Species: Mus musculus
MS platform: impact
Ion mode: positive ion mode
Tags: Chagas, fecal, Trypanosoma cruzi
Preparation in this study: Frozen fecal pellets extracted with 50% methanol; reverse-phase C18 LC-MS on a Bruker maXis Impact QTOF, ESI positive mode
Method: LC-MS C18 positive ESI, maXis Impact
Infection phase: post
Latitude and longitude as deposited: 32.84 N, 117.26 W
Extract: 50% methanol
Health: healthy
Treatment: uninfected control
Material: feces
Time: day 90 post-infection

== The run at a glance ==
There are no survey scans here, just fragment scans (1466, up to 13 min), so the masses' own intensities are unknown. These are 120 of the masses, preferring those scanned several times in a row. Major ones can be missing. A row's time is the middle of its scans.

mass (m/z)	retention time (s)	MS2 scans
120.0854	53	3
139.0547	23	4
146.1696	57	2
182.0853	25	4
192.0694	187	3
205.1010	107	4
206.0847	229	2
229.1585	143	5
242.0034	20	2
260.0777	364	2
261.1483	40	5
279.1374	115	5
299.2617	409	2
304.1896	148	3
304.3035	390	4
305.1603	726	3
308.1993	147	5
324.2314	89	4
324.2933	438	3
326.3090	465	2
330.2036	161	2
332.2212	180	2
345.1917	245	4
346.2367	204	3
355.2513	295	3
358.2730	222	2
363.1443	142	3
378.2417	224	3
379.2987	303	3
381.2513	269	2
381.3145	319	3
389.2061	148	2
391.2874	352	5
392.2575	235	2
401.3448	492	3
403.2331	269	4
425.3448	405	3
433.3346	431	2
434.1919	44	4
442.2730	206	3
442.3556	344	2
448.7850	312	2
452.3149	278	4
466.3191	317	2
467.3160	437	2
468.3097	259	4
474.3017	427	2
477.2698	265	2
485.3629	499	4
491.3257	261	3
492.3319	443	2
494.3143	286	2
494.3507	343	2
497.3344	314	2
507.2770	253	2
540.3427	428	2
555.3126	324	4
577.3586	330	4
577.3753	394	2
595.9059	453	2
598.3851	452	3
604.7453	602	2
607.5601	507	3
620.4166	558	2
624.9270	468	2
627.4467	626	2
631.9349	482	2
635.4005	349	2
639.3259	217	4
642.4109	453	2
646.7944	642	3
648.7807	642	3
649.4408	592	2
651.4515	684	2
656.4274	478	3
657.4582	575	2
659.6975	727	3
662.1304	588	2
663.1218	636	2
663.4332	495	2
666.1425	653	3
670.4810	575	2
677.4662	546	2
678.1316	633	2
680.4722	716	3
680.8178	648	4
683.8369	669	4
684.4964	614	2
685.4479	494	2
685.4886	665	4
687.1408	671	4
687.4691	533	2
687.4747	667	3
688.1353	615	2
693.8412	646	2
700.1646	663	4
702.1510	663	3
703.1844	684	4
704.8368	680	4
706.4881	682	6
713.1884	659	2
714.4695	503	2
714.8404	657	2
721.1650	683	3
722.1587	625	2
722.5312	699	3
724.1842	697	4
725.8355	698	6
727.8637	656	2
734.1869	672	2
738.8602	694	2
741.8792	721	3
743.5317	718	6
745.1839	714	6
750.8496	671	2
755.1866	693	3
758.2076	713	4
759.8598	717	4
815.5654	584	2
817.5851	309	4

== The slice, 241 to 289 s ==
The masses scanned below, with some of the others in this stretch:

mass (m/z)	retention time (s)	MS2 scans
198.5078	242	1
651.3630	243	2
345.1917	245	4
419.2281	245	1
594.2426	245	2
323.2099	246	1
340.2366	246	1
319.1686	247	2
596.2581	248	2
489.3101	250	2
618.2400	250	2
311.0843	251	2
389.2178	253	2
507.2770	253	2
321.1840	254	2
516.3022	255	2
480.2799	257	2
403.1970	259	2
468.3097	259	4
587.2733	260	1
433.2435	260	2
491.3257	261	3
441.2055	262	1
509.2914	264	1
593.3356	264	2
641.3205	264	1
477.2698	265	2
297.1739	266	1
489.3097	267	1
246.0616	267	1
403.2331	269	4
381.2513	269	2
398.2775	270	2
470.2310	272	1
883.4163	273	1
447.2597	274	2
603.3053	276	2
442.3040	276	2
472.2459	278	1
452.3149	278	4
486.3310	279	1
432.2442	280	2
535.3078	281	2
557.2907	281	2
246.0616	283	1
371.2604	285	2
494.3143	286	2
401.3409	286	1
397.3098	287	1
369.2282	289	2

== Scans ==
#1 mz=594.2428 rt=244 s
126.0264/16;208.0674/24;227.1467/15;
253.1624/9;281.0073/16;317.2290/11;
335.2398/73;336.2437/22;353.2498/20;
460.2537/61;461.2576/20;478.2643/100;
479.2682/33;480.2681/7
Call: Ion C26H44NO10S2+, likely [M+H]+ of C26H43NO10S2; structure open. (p = 0.86). Likely class: Steroids and steroid derivatives.
Possible structures for C26H43NO10S2 [M+H]+ (probability):
CC(CCC(=O)NCCS(=O)(=O)O)C1CCC2C3C(=O)CC4CC(OS(=O)(=O)O)CCC4(C)C3CC(O)C12C (in silico), p=0.04
CC(CCC(=O)NCCS(=O)(=O)O)C1CCC2C3C(OS(=O)(=O)O)CC4CC(=O)CCC4(C)C3CC(O)C12C (in silico), p=0.03
CC(CCC(=O)NCCS(=O)(=O)O)C1CCC2C3C(O)CC4CC(=O)CCC4(C)C3CC(OS(=O)(=O)O)C12C (in silico), p=0.03
other, p=0.90

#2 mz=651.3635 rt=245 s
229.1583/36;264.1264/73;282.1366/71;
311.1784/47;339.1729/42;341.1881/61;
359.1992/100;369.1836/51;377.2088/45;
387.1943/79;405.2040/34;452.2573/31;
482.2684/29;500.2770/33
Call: Ion C32H51N4O10+, likely [M+H]+ of C32H50N4O10; structure open. This scan alone may not settle the call. (p = 0.86).
Possible structures for C32H50N4O10 [M+H]+ (probability):
CC(C)CC(NC(=O)C(Cc1ccccc1)NCC(=O)C(O)C(O)C(O)CO)C(=O)NC(CC(C)C)C(=O)N1CCCC1C(=O)O (in silico), p=0.14
other, p=0.86

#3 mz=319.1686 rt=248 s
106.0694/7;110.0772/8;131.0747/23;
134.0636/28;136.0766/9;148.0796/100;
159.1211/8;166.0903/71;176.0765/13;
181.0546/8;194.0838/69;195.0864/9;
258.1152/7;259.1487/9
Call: Best ion formula, uncertain: C17H23N2O4+. This scan alone may not settle the call. Some main peaks are unassigned, so the spectrum may be mixed.

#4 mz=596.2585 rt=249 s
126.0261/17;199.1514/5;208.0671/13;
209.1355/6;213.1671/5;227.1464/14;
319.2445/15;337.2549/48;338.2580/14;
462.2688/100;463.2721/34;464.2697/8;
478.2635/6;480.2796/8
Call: Peaks explained: 337.2549 C24H33O+, 319.2445 C24H31+. Tentatively 3-Sulfocholyltaurine, CC(CCC(=O)NCCS(=O)(=O)O)C1CCC2C3C(O)CC4CC(OS(=O)(=O)O)CCC4(C)C3CC(O)C12C or a related isomer (C26H45NO10S2, [M+H]+). (p = 0.53). Likely class: Steroids and steroid derivatives.
Possible structures for C26H45NO10S2 [M+H]+ (probability):
3-Sulfocholyltaurine, CC(CCC(=O)NCCS(=O)(=O)O)C1CCC2C3C(O)CC4CC(OS(=O)(=O)O)CCC4(C)C3CC(O)C12C, p=0.40
CC(CCC(=O)NCCS(=O)(=O)O)C1CCC2C3C(OS(=O)(=O)O)CC4CC(O)CCC4(C)C3CC(O)C12C, p=0.13
CC(CCC(=O)NCCS(=O)(=O)O)C1CCC2C3C(OS(=O)(=O)O)C(O)C4CC(O)CCC4(C)C3CCC12C, p=0.06
other, p=0.41

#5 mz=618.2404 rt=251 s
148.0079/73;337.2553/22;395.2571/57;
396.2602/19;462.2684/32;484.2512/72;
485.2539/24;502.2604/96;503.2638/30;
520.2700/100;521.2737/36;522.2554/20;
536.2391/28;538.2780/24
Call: Appears at about the same time as scan 4, and the two masses fit one molecule, C26H45NO10S2, as [M+H]+ there and [M+Na]+ here. So this ion is probably C26H45NNaO10S2+.
Possible structures for C26H45NO10S2 [M+Na]+ (probability):
3-Sulfocholyltaurine, CC(CCC(=O)NCCS(=O)(=O)O)C1CCC2C3C(O)CC4CC(OS(=O)(=O)O)CCC4(C)C3CC(O)C12C, p=0.20
other, p=0.80

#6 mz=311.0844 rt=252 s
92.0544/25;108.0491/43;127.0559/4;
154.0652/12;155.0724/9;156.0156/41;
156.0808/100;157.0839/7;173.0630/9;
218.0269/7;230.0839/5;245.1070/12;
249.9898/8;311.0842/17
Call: [M+H]+ of C12H14N4O4S, probably Sulfadimethoxine, COc1cc(NS(=O)(=O)c2ccc(N)cc2)nc(OC)n1. (p = 0.78). Likely class: Benzene and substituted derivatives.
Possible structures for C12H14N4O4S [M+H]+ (probability):
Sulfadimethoxine, COc1cc(NS(=O)(=O)c2ccc(N)cc2)nc(OC)n1, p=0.78
sulphamoprine, COc1cc(OC)nc(NS(=O)(=O)c2ccc(N)cc2)n1, p=0.09
Sulfadoxine, COc1ncnc(NS(=O)(=O)c2ccc(N)cc2)c1OC, p=0.05
other, p=0.08

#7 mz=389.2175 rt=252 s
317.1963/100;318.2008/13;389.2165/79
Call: [M+Na]+ of C17H34O8; best candidate, uncertain: CCCCOCCOCCOCCOCCOCCOCCC(=O)O. This scan alone may not settle the call. (p = 0.63).
Possible structures for C17H34O8 [M+Na]+ (probability):
CCCCOCCOCCOCCOCCOCCOCCC(=O)O, p=0.63
other, p=0.37

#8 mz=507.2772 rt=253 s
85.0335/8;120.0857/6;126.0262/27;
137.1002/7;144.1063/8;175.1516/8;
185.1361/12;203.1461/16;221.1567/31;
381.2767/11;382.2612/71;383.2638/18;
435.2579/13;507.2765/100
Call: Assigned ions: 435.2579 C20H39N2O6S+, 382.2612 C21H36NO5+, 381.2767 C21H37N2O4+, 221.1567 C14H21O2+, 203.1461 C14H19O+, 185.1361 C11H21S+. Best ion formula, uncertain: C23H43N2O8S+. (p = 0.51)

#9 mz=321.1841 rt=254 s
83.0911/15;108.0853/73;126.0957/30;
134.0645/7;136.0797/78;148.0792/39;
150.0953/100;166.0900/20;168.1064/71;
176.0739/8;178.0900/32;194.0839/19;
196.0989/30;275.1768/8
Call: Best ion formula, uncertain: C17H25N2O4+. The call may need more than this one scan. Some main peaks are unassigned, so the spectrum may be mixed.

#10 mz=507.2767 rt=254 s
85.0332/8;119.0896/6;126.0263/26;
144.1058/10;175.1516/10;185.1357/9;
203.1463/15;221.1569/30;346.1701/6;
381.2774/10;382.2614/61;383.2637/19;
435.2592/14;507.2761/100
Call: Fragment formulas: 435.2592 C20H39N2O6S+, 382.2614 C21H36NO5+, 381.2774 C21H37N2O4+, 346.1701 C16H28NO5S+, 119.0896 C6H15S+. Best ion formula, uncertain: C23H43N2O8S+. (p = 0.51)

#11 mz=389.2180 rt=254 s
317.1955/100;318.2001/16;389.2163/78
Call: [M+Na]+ of C17H34O8; best candidate, uncertain: CCCCOCCOCCOCCOCCOCCOCCC(=O)O. This scan alone may not settle the call. (p = 0.62).
Possible structures for C17H34O8 [M+Na]+ (probability):
CCCCOCCOCCOCCOCCOCCOCCC(=O)O, p=0.62
other, p=0.38

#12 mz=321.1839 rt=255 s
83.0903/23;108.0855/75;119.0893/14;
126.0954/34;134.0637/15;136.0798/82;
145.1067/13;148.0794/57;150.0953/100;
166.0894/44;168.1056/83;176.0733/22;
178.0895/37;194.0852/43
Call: Best ion formula, uncertain: C17H25N2O4+. The call may need more than this one scan. Some main peaks are unassigned, so the spectrum may be mixed.

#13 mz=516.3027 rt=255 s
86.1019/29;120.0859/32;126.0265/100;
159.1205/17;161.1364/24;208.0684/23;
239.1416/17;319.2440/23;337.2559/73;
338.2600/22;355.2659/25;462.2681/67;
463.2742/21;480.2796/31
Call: Assigned ions: 480.2796 C26H42NO5S+, 355.2659 C24H35O2+, 120.0859 C5H14NS+. Ion formula C26H46NO7S+; adduct and structure open. (p = 1.00) Likely class: Steroids and steroid derivatives.

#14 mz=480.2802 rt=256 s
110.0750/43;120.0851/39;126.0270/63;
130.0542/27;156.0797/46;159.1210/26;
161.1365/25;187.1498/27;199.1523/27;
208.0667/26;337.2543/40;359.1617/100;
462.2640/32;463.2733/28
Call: Fragments: 337.2543 C24H33O+, 120.0851 C5H14NS+. Best ion formula, uncertain: C26H42NO5S+. (p = 0.51).
Possible structures for C26H45NO7S [M+H-2H2O]+ (probability):
taurohyocholic acid, CC(CCC(=O)NCCS(=O)(=O)O)C1CCC2C3C(O)C(O)C4CC(O)CCC4(C)C3CCC12C, p=0.07
Taurocholic acid, CC(CCC(=O)NCCS(=O)(=O)O)C1CCC2C3C(O)CC4CC(O)CCC4(C)C3CC(O)C12C, p=0.04
other, p=0.89

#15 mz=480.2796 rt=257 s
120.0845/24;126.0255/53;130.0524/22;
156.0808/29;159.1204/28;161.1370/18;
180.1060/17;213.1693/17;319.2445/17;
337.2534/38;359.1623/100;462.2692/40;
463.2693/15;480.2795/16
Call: Mass differences fit H2O to 462.2692. Peaks explained: 462.2692 C26H40NO4S+, 337.2534 C24H33O+, 156.0808 C11H10N+. Best ion formula, uncertain: C26H42NO5S+. (p = 0.51).
Possible structures for C26H45NO7S [M+H-2H2O]+ (probability):
taurohyocholic acid, CC(CCC(=O)NCCS(=O)(=O)O)C1CCC2C3C(O)C(O)C4CC(O)CCC4(C)C3CCC12C, p=0.07
Taurocholic acid, CC(CCC(=O)NCCS(=O)(=O)O)C1CCC2C3C(O)CC4CC(O)CCC4(C)C3CC(O)C12C, p=0.04
other, p=0.89

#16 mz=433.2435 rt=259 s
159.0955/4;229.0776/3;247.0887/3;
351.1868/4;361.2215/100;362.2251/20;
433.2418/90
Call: Ion C19H38NaO9+, likely [M+Na]+ of C19H38O9; structure open. (p = 0.71).
Possible structures for C19H38O9 [M+Na]+ (probability):
CCCCOCCOCCOCCOCCOCCOCCOCCC(=O)O, p=0.23
other, p=0.77

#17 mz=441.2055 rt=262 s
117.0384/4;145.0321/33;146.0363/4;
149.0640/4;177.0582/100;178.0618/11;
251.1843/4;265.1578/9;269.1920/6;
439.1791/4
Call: [M+H]+ of C24H28N2O6, probably Diferuloyl putrescine, COc1cc(C=CC(=O)NCCCCNC(=O)C=Cc2ccc(O)c(OC)c2)ccc1O. (p = 0.74). Likely class: Cinnamic acids and derivatives. This scan alone may not settle the call.
Possible structures for C24H28N2O6 [M+H]+ (probability):
Diferuloyl putrescine, COc1cc(C=CC(=O)NCCCCNC(=O)C=Cc2ccc(O)c(OC)c2)ccc1O, p=0.74
other, p=0.26

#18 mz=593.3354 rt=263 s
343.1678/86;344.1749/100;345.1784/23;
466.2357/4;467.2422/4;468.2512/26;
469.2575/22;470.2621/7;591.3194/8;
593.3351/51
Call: Fragment formulas: 468.2512 C26H34N3O5+, 343.1678 C19H23N2O4+. Ion C33H45N4O6+, likely [M+H]+ of C33H44N4O6; structure open. (p = 0.88). Likely class: Tetrapyrroles and derivatives.
Possible structures for C33H44N4O6 [M+H]+ (probability):
CCC1=C(C)C(=O)NC1CC1=NC(=Cc2[nH]c(CC3NC(=O)C(CC)C3C)c(C)c2CCC(=O)O)C(CCC(=O)O)=C1C (in silico), p=0.12
CCC=C(C)C(Cc1[nH]c(C=C2N=C(CC3NC(=O)C(C)=C3CC)C(C)=C2CCC(=O)O)c(CCC(=O)O)c1C)NC=O, p=0.04
other, p=0.84

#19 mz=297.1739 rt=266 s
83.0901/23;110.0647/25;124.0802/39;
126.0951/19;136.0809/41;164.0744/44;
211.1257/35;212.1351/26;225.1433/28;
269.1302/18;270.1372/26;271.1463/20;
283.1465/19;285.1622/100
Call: Formula: undetermined. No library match.

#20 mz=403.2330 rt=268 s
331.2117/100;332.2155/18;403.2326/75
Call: Ion C18H36NaO8+, likely [M+Na]+ of C18H36O8; structure open. (p = 0.85)

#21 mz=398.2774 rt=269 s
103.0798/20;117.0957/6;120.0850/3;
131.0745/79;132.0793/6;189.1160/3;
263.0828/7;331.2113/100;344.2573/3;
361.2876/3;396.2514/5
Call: Elutes with scan 20, and the two masses fit one molecule, C18H36O8, as [M+Na]+ there and [M+NH4]+ here. The ion is then C18H40NO8+.

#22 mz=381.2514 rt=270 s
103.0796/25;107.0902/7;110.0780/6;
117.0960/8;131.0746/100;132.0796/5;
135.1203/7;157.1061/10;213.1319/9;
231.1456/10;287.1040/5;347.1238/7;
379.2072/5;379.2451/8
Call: Elutes with scan 20, and the two masses fit one molecule, C18H36O8, as [M+Na]+ there and [M+H]+ here. So this ion is probably C18H37O8+.

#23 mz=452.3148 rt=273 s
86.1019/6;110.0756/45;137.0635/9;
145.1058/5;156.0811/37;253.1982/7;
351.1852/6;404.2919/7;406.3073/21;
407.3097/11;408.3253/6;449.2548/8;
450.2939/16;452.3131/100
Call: Mass differences fit CO2 to 408.3253. Fragment formulas: 406.3073 C23H40N3O3+, 156.0811 C11H10N+. Ion C24H42N3O5+, likely [M+H]+ of C24H41N3O5; structure open.

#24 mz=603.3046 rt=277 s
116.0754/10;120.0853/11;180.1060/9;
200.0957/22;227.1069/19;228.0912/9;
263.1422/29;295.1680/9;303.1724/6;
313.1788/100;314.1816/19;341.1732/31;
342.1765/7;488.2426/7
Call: Assigned product ions: 341.1732 C16H25N2O6+, 313.1788 C15H25N2O5+, 295.1680 C15H23N2O4+, 263.1422 C14H19N2O3+. Best ion formula, uncertain: C30H43N4O9+. (p = 0.53)

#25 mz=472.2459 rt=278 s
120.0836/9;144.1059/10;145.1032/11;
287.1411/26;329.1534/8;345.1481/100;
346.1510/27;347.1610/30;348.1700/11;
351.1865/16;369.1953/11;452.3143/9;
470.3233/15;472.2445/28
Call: Ion C25H34N3O6+, likely [M+H]+ of C25H33N3O6; structure open. This scan alone may not settle the call. (p = 0.82)

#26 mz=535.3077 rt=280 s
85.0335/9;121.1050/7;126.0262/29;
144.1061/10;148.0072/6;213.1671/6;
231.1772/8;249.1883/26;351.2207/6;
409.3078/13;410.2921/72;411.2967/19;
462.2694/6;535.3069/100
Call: Assigned product ions: 410.2921 C23H40NO5+, 409.3078 C23H41N2O4+, 231.1772 C16H23O+. Best ion formula, uncertain: C25H47N2O8S+. (p = 0.64).
Possible structures for C25H46N2O8S [M+H]+ (probability):
C[N+](C)(C)CC(CC(=O)[O-])OC(=O)CCCCCCCC=CCCCCCC(=O)NCCS(=O)(=O)O (in silico), p=0.22
other, p=0.78

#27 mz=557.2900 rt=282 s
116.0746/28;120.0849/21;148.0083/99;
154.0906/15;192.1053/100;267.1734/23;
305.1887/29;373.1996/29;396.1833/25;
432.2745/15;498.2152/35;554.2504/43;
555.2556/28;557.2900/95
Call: Mass differences fit C3H9N to 498.2152. Best ion formula, uncertain: C25H46N2NaO8S+. Another ion of the same compound would help confirm this. (p = 0.65)

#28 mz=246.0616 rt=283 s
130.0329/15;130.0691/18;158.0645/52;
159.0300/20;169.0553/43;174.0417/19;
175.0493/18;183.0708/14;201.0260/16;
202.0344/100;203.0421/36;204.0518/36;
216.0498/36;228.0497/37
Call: Mass differences fit C2H2O to 204.0518. Best ion formula, uncertain: C13H12NO2S+. This scan alone may not settle the call. (p = 0.64)

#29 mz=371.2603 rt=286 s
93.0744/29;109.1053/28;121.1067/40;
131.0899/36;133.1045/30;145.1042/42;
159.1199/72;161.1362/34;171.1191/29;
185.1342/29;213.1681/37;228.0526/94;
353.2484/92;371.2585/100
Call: Peaks explained: 353.2484 C24H33O2+, 185.1342 C14H17+, 171.1191 C13H15+. Ion formula C24H35O3+; adduct and structure open. Some main peaks are unassigned, so the spectrum may be mixed.

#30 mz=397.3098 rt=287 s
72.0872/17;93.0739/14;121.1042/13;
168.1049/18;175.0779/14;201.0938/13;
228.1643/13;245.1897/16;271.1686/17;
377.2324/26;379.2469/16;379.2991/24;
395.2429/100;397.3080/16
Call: Mass differences fit H2O to 379.2991. Ion formula C27H41O2+; adduct and structure open. This scan alone may not settle the call. Some main peaks are unassigned, so the spectrum may be mixed.

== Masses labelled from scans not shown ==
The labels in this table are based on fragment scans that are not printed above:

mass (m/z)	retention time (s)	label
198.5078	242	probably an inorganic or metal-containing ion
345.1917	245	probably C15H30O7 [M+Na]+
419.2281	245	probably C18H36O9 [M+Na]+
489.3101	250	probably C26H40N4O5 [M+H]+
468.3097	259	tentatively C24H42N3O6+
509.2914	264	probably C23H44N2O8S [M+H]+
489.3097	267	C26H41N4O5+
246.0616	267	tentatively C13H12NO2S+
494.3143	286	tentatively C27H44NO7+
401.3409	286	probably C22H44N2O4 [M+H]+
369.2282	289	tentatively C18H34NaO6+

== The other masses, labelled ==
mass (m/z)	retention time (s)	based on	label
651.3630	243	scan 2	probably C32H50N4O10 [M+H]+
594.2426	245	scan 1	probably C26H43NO10S2 [M+H]+
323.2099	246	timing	probably [M+H]+ of the molecule that gives 345.1917 (C15H30O7)
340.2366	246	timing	probably [M+NH4]+ of the molecule that gives 345.1917 (C15H30O7)
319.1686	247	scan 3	tentatively C17H23N2O4+ (the spectrum may be mixed)
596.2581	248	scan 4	tentatively 3-Sulfocholyltaurine or an isomer, C26H45NO10S2 [M+H]+
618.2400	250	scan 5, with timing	probably [M+Na]+ of the molecule that gives 596.2581 (tentatively 3-Sulfocholyltaurine or an isomer)
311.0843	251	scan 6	likely Sulfadimethoxine, C12H14N4O4S [M+H]+, often an added standard
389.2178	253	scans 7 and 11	tentatively CCCCOCCOCCOCCOCCOCCOCCC(=O)O, C17H34O8 [M+Na]+, usually a lab contaminant
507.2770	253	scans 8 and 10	tentatively C23H43N2O8S+
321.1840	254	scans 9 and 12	tentatively C17H25N2O4+ (the spectrum may be mixed)
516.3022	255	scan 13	C26H46NO7S+
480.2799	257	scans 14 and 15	tentatively C26H42NO5S+
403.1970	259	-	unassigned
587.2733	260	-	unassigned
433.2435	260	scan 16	probably C19H38O9 [M+Na]+
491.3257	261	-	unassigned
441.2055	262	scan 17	likely Diferuloyl putrescine, C24H28N2O6 [M+H]+
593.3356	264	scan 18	probably C33H44N4O6 [M+H]+
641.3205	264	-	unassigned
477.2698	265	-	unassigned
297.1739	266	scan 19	unassigned
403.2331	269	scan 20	probably C18H36O8 [M+Na]+
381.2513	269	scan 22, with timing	probably [M+H]+ of the molecule that gives 403.2331 (C18H36O8)
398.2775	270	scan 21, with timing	probably [M+NH4]+ of the molecule that gives 403.2331 (C18H36O8)
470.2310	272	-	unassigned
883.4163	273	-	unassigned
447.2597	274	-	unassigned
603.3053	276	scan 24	tentatively C30H43N4O9+
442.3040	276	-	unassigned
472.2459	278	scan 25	probably C25H33N3O6 [M+H]+
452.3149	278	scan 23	probably C24H41N3O5 [M+H]+
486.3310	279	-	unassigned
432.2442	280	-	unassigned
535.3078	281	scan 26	tentatively C25H47N2O8S+
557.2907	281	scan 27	tentatively C25H46N2NaO8S+
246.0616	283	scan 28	tentatively C13H12NO2S+
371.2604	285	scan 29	probably C24H35O3+ (the spectrum may be mixed)
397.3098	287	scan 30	probably C27H41O2+ (the spectrum may be mixed)

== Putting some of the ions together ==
- At 245 s, 3 masses probably come from one molecule, C15H30O7: 345.1917 [M+Na]+, 323.2099 [M+H]+ and 340.2366 [M+NH4]+.
- At 248 s, 2 masses probably come from one molecule, tentatively 3-Sulfocholyltaurine or an isomer (C26H45NO10S2): 596.2581 [M+H]+ and 618.2400 [M+Na]+.
- At 269 s, 3 masses probably come from one molecule, C18H36O8: 403.2331 [M+Na]+, 381.2513 [M+H]+ and 398.2775 [M+NH4]+.